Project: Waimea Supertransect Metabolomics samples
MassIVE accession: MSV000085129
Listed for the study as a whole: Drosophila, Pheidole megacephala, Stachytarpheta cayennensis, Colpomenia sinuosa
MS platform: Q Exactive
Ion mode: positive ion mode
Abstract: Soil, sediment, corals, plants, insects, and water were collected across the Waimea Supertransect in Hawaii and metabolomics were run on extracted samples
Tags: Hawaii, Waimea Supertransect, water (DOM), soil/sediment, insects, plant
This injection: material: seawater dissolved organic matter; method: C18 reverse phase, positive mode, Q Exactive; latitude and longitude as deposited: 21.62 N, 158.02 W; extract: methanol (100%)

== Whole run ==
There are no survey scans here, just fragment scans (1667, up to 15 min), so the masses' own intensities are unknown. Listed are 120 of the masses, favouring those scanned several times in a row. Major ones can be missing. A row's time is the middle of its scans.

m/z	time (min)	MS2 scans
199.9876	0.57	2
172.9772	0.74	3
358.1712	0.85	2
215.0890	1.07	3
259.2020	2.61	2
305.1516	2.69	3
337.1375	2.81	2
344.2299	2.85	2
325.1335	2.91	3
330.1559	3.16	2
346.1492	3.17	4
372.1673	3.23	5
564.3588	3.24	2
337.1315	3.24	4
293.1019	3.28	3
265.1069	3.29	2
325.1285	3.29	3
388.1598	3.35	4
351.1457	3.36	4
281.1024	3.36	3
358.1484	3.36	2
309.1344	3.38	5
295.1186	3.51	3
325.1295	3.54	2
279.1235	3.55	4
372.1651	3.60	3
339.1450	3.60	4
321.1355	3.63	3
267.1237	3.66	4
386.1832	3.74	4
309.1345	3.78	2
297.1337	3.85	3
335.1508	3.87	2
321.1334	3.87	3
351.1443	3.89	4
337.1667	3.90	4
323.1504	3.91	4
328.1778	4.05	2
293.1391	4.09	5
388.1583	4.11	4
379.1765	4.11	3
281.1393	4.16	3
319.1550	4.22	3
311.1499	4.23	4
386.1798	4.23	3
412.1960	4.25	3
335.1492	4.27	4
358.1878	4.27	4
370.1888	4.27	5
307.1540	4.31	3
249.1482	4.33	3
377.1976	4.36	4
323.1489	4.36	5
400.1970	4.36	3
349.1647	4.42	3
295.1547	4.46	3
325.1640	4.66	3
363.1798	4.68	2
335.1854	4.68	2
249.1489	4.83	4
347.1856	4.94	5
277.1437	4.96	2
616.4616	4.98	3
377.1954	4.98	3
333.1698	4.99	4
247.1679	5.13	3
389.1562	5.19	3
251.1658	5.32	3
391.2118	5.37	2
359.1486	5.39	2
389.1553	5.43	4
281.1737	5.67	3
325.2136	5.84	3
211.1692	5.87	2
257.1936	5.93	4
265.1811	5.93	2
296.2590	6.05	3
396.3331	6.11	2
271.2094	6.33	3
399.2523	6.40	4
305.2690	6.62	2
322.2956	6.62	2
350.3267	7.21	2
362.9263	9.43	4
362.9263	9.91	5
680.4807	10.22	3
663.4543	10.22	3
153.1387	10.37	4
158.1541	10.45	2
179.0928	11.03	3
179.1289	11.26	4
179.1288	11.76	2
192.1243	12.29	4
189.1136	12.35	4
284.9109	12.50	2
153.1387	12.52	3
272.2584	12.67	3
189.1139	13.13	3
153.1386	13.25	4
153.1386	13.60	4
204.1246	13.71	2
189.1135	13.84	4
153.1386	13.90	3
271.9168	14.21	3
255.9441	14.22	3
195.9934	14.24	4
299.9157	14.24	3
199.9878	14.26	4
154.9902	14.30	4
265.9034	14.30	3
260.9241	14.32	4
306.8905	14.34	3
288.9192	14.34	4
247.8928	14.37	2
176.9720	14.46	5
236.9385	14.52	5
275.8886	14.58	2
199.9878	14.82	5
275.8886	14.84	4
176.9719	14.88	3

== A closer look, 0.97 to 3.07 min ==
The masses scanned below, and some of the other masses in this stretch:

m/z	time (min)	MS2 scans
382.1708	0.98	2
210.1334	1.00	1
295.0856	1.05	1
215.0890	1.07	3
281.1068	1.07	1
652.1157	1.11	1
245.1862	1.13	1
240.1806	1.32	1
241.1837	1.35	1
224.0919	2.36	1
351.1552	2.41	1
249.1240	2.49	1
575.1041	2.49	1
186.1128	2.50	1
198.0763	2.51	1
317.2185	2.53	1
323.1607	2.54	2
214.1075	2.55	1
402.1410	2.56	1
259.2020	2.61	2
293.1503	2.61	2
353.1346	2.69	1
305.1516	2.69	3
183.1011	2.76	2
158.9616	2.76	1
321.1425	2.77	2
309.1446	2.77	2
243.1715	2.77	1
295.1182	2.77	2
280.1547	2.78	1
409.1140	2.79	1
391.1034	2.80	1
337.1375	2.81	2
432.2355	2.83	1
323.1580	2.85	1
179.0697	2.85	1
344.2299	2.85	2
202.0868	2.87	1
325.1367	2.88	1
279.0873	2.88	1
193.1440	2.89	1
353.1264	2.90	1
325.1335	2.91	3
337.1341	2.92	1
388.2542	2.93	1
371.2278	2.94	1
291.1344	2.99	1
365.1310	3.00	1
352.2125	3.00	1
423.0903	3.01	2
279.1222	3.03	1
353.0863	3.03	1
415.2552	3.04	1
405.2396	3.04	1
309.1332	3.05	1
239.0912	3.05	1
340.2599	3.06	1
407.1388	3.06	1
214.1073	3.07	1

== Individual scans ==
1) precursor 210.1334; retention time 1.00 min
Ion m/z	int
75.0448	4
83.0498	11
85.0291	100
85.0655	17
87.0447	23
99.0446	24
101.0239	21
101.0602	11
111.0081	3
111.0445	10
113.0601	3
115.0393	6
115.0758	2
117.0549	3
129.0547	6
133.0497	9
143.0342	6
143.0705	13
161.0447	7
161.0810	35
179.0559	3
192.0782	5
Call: Ion C8H20NO5+, likely [M+NH4]+ of C8H16O5; structure open. Class: Organooxygen compounds.
Peak formulas, by exact mass: 161.0810 C7H13O4+; 143.0705 C7H11O3+; 133.0497 C5H9O4+; 129.0547 C6H9O3+; 115.0393 C5H7O3+; 111.0445 C6H7O2+; 101.0602 C5H9O2+; 101.0239 C4H5O3+; 99.0446 C5H7O2+; 87.0447 C4H7O2+; 85.0655 C5H9O+; 85.0291 C4H5O2+; 83.0498 C5H7O+; 75.0448 C3H7O2+ loss of C5H13NO3

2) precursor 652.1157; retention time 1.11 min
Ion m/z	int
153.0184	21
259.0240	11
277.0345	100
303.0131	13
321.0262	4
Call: Ion C27H26NO18+, likely [M+NH4]+ of C27H22O18; structure open. Class: Tannins.
Peak formulas, by exact mass: 277.0345 C13H9O7+; 259.0240 C13H7O6+; 153.0184 C7H5O4+

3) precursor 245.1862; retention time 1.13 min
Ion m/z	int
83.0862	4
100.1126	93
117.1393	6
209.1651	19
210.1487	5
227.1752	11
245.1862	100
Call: Ion C12H25N2O3+, likely [M+H]+ of C12H24N2O3; structure open.
Peak formulas, by exact mass: 245.1862 C12H25N2O3+ (precursor); 227.1752 C12H23N2O2+ loss of H2O; 210.1487 C12H20NO2+ loss of H2O + NH3; 209.1651 C12H21N2O+ loss of 2 H2O; 117.1393 C6H17N2+ loss of C6H8O3; 100.1126 C6H14N+ loss of C6H11NO3; 83.0862 C6H11+ loss of C6H14N2O3
Candidates for C12H24N2O3 [M+H]+, with the chance of each: 6-(6-aminohexylamino)-6-oxohexanoic acid, NCCCCCCNC(=O)CCCCC(=O)O (in silico) (0.22); none of these (0.78)

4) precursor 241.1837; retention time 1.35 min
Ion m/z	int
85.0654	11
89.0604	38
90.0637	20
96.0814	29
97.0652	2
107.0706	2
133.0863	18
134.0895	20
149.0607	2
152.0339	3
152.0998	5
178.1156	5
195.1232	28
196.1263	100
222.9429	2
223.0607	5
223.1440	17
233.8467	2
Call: Composition C10H26NO5+; not identified further. What was isolated is the M+1 isotope of that ion.

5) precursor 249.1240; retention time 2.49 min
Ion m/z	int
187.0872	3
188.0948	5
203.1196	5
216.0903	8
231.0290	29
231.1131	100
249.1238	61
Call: Composition C13H17N2O3+; not identified further.
Peak formulas, by exact mass: 249.1238 C13H17N2O3+ (precursor); 231.1131 C13H15N2O2+ loss of H2O; 203.1196 C12H15N2O+ loss of CH2O2

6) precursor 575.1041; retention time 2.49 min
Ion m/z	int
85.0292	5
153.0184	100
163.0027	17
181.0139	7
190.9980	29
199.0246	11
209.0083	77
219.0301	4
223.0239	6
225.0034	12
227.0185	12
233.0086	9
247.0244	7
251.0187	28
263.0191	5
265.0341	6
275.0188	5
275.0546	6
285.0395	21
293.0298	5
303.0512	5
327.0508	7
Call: Ion C26H23O15+, likely [M+H]+ of C26H22O15; structure open.
Peak formulas, by exact mass: 327.0508 C17H11O7+; 303.0512 C15H11O7+; 293.0298 C13H9O8+; 285.0395 C15H9O6+; 275.0188 C13H7O7+; 265.0341 C12H9O7+; 263.0191 C12H7O7+; 251.0187 C11H7O7+; 247.0244 C12H7O6+; 227.0185 C9H7O7+; 225.0034 C9H5O7+; 223.0239 C10H7O6+; 219.0301 C11H7O5+; 209.0083 C9H5O6+; 199.0246 C8H7O6+; 181.0139 C8H5O5+; 153.0184 C7H5O4+; 85.0292 C4H5O2+

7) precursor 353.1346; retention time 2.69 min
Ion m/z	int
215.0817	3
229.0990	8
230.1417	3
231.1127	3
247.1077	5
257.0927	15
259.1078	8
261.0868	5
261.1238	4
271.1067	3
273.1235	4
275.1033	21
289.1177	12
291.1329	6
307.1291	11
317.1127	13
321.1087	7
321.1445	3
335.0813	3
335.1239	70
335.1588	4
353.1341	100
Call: Ion formula probably C16H21N2O7+.
Peak formulas, by exact mass: 353.1341 C16H21N2O7+ (precursor); 335.1239 C16H19N2O6+ loss of H2O; 321.1087 C15H17N2O6+ loss of CH4O; 307.1291 C15H19N2O5+ loss of CH2O2; 289.1177 C12H19NO7+•; 275.1033 C14H15N2O4+ loss of C2H6O3; 273.1235 C15H17N2O3+ loss of CH4O4; 261.1238 C14H17N2O3+ loss of C2H4O4; 261.0868 C13H13N2O4+ loss of C3H8O3; 259.1078 C14H15N2O3+ loss of C2H6O4; 257.0927 C14H13N2O3+; 247.1077 C13H15N2O3+ loss of C3H6O4; 231.1127 C13H15N2O2+ loss of C3H6O5; 229.0990 C13H13N2O2+ loss of C3H8O5; 215.0817 C12H11N2O2+ loss of C4H10O5

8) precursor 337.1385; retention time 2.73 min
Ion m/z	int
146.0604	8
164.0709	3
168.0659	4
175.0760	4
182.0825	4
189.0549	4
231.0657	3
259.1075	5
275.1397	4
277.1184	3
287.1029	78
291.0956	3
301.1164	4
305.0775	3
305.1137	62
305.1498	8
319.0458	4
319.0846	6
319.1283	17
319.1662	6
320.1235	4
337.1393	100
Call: Ion C16H21N2O6+, likely [M+H]+ of C16H20N2O6; structure open.
Peak formulas, by exact mass: 337.1393 C16H21N2O6+ (precursor); 305.1137 C15H17N2O5+ loss of CH4O; 287.1029 C15H15N2O4+; 277.1184 C14H17N2O4+ loss of C2H4O2; 275.1397 C15H19N2O3+ loss of CH2O3; 259.1075 C14H15N2O3+ loss of C2H6O3; 189.0549 C11H9O3+ loss of C5H12N2O3; 182.0825 C9H12NO3+ loss of C7H9NO3; 175.0760 C11H11O2+ loss of C5H10N2O4; 168.0659 C8H10NO3+ loss of C8H11NO3; 164.0709 C9H10NO2+ loss of C7H11NO4; 146.0604 C9H8NO+ loss of C7H13NO5

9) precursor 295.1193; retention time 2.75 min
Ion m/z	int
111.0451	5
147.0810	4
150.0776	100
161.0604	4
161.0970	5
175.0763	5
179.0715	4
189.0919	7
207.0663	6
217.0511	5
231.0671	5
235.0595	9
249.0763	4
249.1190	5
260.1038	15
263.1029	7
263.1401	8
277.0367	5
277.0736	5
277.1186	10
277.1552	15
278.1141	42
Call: Ion formula probably C15H19O6+. This scan alone may not settle the call.

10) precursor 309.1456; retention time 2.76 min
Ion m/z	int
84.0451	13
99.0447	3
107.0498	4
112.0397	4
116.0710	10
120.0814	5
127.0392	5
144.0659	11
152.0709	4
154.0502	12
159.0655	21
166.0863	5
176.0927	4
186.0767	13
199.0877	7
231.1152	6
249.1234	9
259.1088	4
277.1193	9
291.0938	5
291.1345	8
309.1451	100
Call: Ion C15H21N2O5+, likely [M+H]+ of C15H20N2O5; structure open.
Peak formulas, by exact mass: 309.1451 C15H21N2O5+ (precursor); 291.1345 C15H19N2O4+ loss of H2O; 277.1193 C14H17N2O4+ loss of CH4O; 259.1088 C14H15N2O3+; 249.1234 C13H17N2O3+ loss of C2H4O2; 199.0877 C12H11N2O+; 186.0767 C8H12NO4+ loss of C7H9NO; 176.0927 C7H14NO4+ loss of C8H7NO; 166.0863 C9H12NO2+ loss of C6H9NO3; 159.0655 C7H11O4+ loss of C8H10N2O; 154.0502 C7H8NO3+ loss of C8H13NO2; 152.0709 C8H10NO2+ loss of C7H11NO3; 144.0659 C6H10NO3+ loss of C9H11NO2; 127.0392 C6H7O3+ loss of C9H14N2O2; 120.0814 C8H10N+ loss of C7H11NO5; 116.0710 C5H10NO2+ loss of C10H11NO3; 112.0397 C5H6NO2+ loss of C10H15NO3; 107.0498 C7H7O+; 99.0447 C5H7O2+; 84.0451 C4H6NO+

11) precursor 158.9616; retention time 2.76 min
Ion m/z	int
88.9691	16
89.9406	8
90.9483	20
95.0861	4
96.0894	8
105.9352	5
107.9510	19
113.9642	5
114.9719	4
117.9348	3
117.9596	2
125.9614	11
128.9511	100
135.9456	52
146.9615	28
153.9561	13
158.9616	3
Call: Reads as salt cluster ion.

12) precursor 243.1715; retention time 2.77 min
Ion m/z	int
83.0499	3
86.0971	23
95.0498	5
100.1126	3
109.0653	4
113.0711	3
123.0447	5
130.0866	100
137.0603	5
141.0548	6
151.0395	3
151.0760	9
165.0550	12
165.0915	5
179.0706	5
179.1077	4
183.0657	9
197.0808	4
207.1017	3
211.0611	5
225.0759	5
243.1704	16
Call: Ion C12H23N2O3+, likely [M+H]+ of C12H22N2O3; structure open. Class: Carboxylic acids and derivatives.
Peak formulas, by exact mass: 243.1704 C12H23N2O3+ (precursor); 165.0915 C10H13O2+; 151.0760 C9H11O2+; 141.0548 C7H9O3+ loss of C5H14N2; 130.0866 C6H12NO2+ loss of C6H11NO; 123.0447 C7H7O2+; 95.0498 C6H7O+ loss of C6H16N2O2; 86.0971 C5H12N+ loss of C7H11NO3

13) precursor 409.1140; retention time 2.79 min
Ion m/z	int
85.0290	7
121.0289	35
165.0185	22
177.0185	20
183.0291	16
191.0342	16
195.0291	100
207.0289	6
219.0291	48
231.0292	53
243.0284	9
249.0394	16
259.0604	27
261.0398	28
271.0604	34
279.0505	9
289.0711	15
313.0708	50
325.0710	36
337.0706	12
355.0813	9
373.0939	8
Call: [M+H]+ of 1,5-anhydro-1-[2,4,6-trihydroxy-3-(4-hydroxybenzoyl)phenyl]-d-glucitol (C19H20O10); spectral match. O=C(c1ccc(O)cc1)c1c(O)cc(O)c(C2OC(CO)C(O)C(O)C2O)c1O. (Organic oxygen compounds > Organooxygen compounds).
Peak formulas, by exact mass: 373.0939 C19H17O8+ loss of 2 H2O; 355.0813 C19H15O7+ loss of 3 H2O; 337.0706 C19H13O6+; 325.0710 C18H13O6+; 313.0708 C17H13O6+; 289.0711 C15H13O6+ loss of C4H8O4; 279.0505 C13H11O7+ loss of C6H10O3; 271.0604 C15H11O5+ loss of C4H10O5; 261.0398 C13H9O6+ loss of C6H12O4; 259.0604 C14H11O5+ loss of C5H10O5; 249.0394 C12H9O6+ loss of C7H12O4; 231.0292 C12H7O5+ loss of C7H14O5; 219.0291 C11H7O5+ loss of C8H14O5; 207.0289 C10H7O5+; 195.0291 C9H7O5+; 191.0342 C10H7O4+; 183.0291 C8H7O5+; 177.0185 C9H5O4+; 165.0185 C8H5O4+; 121.0289 C7H5O2+; 85.0290 C4H5O2+

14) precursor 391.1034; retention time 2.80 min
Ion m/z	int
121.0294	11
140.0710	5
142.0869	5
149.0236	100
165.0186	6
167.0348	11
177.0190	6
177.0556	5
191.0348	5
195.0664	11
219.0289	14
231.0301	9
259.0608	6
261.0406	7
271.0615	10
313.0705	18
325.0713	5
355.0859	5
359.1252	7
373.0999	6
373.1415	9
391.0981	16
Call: Appears at about the same time as scan 13, and together they fit one molecule, C19H20O10, as [M+H]+ there and [M+H-H2O]+ here. That would make the ion C19H19O9+.
Peak formulas, by exact mass: 325.0713 C18H13O6+; 313.0705 C17H13O6+ loss of C2H6O3; 271.0615 C15H11O5+ loss of C4H8O4; 261.0406 C13H9O6+ loss of C6H10O3; 259.0608 C14H11O5+ loss of C5H8O4; 231.0301 C12H7O5+ loss of C7H12O4; 219.0289 C11H7O5+ loss of C8H12O4; 195.0664 C10H11O4+ loss of C9H8O5; 191.0348 C10H7O4+; 177.0556 C10H9O3+; 177.0190 C9H5O4+; 167.0348 C8H7O4+; 165.0186 C8H5O4+; 149.0236 C8H5O3+; 121.0294 C7H5O2+
Candidates, with the chance of each: O=C(c1ccc(O)cc1)c1c(O)cc(O)c(C2OC(CO)C(O)C(O)C2O)c1O as [M+H-H2O]+ (0.14); O=C(c1ccc(O)cc1)c1c(O)cc(O)c2c1OC1(C2)OC(CO)C(O)C1O as [M+H]+ (0.04); none of these (0.82)

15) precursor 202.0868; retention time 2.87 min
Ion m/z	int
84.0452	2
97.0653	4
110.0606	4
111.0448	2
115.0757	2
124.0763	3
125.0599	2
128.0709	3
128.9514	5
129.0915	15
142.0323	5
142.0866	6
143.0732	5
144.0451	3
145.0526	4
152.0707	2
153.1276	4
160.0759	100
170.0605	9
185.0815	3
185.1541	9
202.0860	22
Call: Composition C12H12NO2+; not identified further.
Peak formulas, by exact mass: 202.0860 C12H12NO2+ (precursor); 170.0605 C11H8NO+ loss of CH4O; 160.0759 C10H10NO+ loss of C2H2O

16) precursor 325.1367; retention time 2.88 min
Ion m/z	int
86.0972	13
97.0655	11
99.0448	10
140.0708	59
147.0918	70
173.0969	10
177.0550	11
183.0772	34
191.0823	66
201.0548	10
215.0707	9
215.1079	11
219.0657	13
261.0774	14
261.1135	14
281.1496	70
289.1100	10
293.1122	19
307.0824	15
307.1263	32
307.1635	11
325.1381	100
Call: Precursor loses H2O to 307.1263, CH4O to 293.1122. Fragments with one fitting formula: 147.0918 C9H11N2+, 99.0448 C5H7O2+, 97.0655 C6H9O+, 86.0972 C5H12N+. Candidate ion formulas, none certain: C13H22N2NaO6+, score 0.40. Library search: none.

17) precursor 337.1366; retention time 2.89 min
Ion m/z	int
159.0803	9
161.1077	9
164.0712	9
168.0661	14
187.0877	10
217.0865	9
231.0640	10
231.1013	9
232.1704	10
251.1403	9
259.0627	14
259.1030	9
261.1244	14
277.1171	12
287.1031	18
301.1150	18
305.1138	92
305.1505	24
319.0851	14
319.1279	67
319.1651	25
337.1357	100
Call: Precursor loses H2O to 319.1279, C2H4O2 to 277.1171. Fragments with one fitting formula: 161.1077 C10H13N2+. Formula: undetermined. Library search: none.

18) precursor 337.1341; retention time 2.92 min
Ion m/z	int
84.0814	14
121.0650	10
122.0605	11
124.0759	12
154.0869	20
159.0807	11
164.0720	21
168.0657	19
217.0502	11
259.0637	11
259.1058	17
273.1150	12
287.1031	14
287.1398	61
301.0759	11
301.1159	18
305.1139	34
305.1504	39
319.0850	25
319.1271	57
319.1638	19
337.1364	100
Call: Fragments with one fitting formula: 154.0869 C8H12NO2+, 122.0605 C7H8NO+, 84.0814 C5H10N+. Formula: undetermined. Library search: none.

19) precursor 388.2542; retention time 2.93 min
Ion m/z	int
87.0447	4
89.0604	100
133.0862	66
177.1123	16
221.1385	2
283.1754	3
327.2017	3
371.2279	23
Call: Best structure, with high confidence: Octaethylene glycol, OCCOCCOCCOCCOCCOCCOCCOCCO (C16H34O9, [M+NH4]+). Class: Organooxygen compounds.
Peak formulas, by exact mass: 371.2279 C16H35O9+ loss of NH3; 177.1123 C8H17O4+; 133.0862 C6H13O3+; 89.0604 C4H9O2+; 87.0447 C4H7O2+
Candidates for C16H34O9 [M+NH4]+, with the chance of each: Octaethylene glycol, OCCOCCOCCOCCOCCOCCOCCOCCO (0.91); none of these (0.09)

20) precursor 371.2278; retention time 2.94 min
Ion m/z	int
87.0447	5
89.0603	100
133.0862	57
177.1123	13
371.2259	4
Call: Comes out with scan 19, and the two masses fit one molecule, C16H34O9, as [M+NH4]+ there and [M+H]+ here. The ion is then C16H35O9+.
Peak formulas, by exact mass: 371.2259 C16H35O9+ (precursor); 177.1123 C8H17O4+ loss of C8H18O5; 133.0862 C6H13O3+; 89.0603 C4H9O2+; 87.0447 C4H7O2+

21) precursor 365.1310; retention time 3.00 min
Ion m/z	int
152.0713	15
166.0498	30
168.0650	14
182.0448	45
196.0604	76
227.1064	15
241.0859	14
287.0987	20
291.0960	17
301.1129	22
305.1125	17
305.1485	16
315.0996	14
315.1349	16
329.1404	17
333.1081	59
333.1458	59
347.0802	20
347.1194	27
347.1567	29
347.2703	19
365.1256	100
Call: Fragments with one fitting formula: 152.0713 C8H10NO2+. Formula: undetermined. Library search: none.

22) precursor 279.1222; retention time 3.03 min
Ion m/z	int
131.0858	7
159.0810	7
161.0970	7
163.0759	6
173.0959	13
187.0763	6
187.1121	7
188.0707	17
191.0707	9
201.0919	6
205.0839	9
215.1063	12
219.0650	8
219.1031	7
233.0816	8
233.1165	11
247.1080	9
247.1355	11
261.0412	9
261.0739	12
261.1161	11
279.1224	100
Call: Composition C15H19O5+; not identified further.
Peak formulas, by exact mass: 279.1224 C15H19O5+ (precursor); 233.0816 C13H13O4+ loss of C2H6O; 219.1031 C13H15O3+ loss of C2H4O2; 219.0650 C12H11O4+ loss of C3H8O; 201.0919 C13H13O2+ loss of C2H6O3; 191.0707 C11H11O3+ loss of C4H8O2; 187.1121 C13H15O+ loss of C2H4O4; 187.0763 C12H11O2+ loss of C3H8O3; 173.0959 C12H13O+ loss of C3H6O4; 163.0759 C10H11O2+ loss of C5H8O3; 161.0970 C11H13O+ loss of C4H6O4; 159.0810 C11H11O+ loss of C4H8O4; 131.0858 C10H11+ loss of C5H8O5

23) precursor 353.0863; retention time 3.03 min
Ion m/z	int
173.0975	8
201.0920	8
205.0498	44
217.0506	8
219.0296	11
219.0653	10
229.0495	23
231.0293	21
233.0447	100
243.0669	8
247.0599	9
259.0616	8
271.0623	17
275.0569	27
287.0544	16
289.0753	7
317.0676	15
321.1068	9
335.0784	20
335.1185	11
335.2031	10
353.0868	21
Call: Ion C16H17O9+, likely [M+H]+ of C16H16O9; structure open.
Peak formulas, by exact mass: 353.0868 C16H17O9+ (precursor); 335.0784 C16H15O8+ loss of H2O; 317.0676 C16H13O7+ loss of 2 H2O; 275.0569 C14H11O6+ loss of C2H6O3; 271.0623 C15H11O5+; 259.0616 C14H11O5+ loss of C2H6O4; 247.0599 C13H11O5+ loss of C3H6O4; 243.0669 C14H11O4+ loss of C2H6O5; 233.0447 C12H9O5+ loss of C4H8O4; 231.0293 C12H7O5+ loss of C4H10O4; 229.0495 C13H9O4+ loss of C3H8O5; 219.0653 C12H11O4+ loss of C4H6O5; 219.0296 C11H7O5+ loss of C5H10O4; 217.0506 C12H9O4+ loss of C4H8O5; 205.0498 C11H9O4+ loss of C5H8O5; 201.0920 C13H13O2+ loss of C3H4O7; 173.0975 C12H13O+ loss of C4H4O8

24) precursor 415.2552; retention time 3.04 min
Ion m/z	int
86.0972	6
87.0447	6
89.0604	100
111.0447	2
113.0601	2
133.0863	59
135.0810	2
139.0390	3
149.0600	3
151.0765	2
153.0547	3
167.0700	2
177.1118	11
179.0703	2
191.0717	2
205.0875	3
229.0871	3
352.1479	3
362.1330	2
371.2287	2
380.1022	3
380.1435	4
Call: [M+H]+ of C18H38O10, probably Nonaethylene glycol, OCCOCCOCCOCCOCCOCCOCCOCCOCCO. Class: Organooxygen compounds.
Peak formulas, by exact mass: 133.0863 C6H13O3+; 89.0604 C4H9O2+; 87.0447 C4H7O2+
Candidates for C18H38O10 [M+H]+, with the chance of each: Nonaethylene glycol, OCCOCCOCCOCCOCCOCCOCCOCCOCCO (0.88); none of these (0.12)

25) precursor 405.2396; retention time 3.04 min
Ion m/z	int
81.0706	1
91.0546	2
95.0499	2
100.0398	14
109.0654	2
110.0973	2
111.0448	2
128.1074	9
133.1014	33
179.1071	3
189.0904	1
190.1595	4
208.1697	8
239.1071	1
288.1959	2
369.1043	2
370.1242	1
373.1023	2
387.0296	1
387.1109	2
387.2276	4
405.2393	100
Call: Ion formula probably C22H33N2O5+.
Peak formulas, by exact mass: 405.2393 C22H33N2O5+ (precursor); 387.2276 C22H31N2O4+ loss of H2O; 288.1959 C18H26NO2+ loss of C4H7NO3; 208.1697 C13H22NO+ loss of C9H11NO4; 190.1595 C13H20N+; 179.1071 C11H15O2+; 133.1014 C10H13+; 128.1074 C7H14NO+; 111.0448 C6H7O2+; 110.0973 C7H12N+; 109.0654 C7H9O+; 100.0398 C4H6NO2+; 95.0499 C6H7O+; 91.0546 C7H7+; 81.0706 C6H9+

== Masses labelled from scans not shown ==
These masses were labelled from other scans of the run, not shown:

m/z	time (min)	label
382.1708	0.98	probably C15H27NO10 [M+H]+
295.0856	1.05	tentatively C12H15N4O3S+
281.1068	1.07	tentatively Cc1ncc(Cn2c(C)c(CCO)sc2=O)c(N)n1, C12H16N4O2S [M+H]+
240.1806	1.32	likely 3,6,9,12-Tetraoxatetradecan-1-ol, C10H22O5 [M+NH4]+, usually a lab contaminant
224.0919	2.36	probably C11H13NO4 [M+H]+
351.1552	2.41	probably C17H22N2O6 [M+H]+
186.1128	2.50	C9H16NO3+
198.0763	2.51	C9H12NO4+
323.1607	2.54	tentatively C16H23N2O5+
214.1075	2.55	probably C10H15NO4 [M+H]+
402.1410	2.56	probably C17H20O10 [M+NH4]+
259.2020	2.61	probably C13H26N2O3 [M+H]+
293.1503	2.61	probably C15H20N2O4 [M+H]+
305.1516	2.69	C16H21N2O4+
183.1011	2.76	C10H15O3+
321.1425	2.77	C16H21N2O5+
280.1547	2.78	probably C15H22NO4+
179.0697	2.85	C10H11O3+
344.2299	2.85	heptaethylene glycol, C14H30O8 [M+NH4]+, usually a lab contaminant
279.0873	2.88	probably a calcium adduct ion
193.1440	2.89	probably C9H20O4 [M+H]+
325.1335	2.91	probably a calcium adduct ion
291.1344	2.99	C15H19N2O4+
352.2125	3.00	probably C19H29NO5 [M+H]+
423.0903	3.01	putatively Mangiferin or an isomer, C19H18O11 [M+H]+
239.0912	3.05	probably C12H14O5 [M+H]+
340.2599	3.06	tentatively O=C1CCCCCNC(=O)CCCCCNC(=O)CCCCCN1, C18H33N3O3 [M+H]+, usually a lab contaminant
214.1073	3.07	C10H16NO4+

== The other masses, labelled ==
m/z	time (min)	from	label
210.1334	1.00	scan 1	probably C8H16O5 [M+NH4]+
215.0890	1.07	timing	probably [M+Na]+ of the molecule that gives 210.1334 (C8H16O5)
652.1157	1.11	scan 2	probably C27H22O18 [M+NH4]+
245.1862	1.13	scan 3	probably C12H24N2O3 [M+H]+
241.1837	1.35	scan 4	perhaps an isotope peak of C10H26NO5+
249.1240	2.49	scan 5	C13H17N2O3+
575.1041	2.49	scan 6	probably C26H22O15 [M+H]+
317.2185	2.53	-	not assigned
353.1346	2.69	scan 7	tentatively C16H21N2O7+
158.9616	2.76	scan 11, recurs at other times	probably a salt cluster ion (perhaps background, or a peak's tail)
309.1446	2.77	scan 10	probably C15H20N2O5 [M+H]+
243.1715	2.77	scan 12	probably C12H22N2O3 [M+H]+
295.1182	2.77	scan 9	tentatively C15H19O6+
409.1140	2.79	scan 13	putatively 1,5-anhydro-1-[2,4,6-trihydroxy-3-(4-hydroxybenzoyl)phenyl]-d-glucitol, C19H20O10 [M+H]+
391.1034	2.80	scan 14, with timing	probably [M+H-H2O]+ of the molecule that gives 409.1140 (C19H20O10)
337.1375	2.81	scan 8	probably C16H20N2O6 [M+H]+
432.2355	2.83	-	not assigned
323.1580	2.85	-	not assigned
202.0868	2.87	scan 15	C12H12NO2+
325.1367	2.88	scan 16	not assigned
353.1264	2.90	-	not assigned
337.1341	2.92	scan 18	not assigned
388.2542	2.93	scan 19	Octaethylene glycol, C16H34O9 [M+NH4]+, usually a lab contaminant
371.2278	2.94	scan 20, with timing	probably [M+H]+ of the molecule that gives 388.2542 (Octaethylene glycol), usually a lab contaminant
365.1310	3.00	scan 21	not assigned
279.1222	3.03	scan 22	C15H19O5+
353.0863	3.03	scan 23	probably C16H16O9 [M+H]+
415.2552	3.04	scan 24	likely Nonaethylene glycol, C18H38O10 [M+H]+, usually a lab contaminant
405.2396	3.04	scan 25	tentatively C22H33N2O5+
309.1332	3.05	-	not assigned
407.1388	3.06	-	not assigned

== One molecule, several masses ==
- At 1.00 min, 2 masses probably come from one molecule, C8H16O5: 210.1334 [M+NH4]+ and 215.0890 [M+Na]+.
- At 2.79 min, 2 masses probably come from one molecule, putatively 1,5-anhydro-1-[2,4,6-trihydroxy-3-(4-hydroxybenzoyl)phenyl]-d-glucitol (C19H20O10): 409.1140 [M+H]+ and 391.1034 [M+H-H2O]+.
- At 2.93 min, 2 masses probably come from one molecule, Octaethylene glycol (C16H34O9), usually a lab contaminant: 388.2542 [M+NH4]+ and 371.2278 [M+H]+.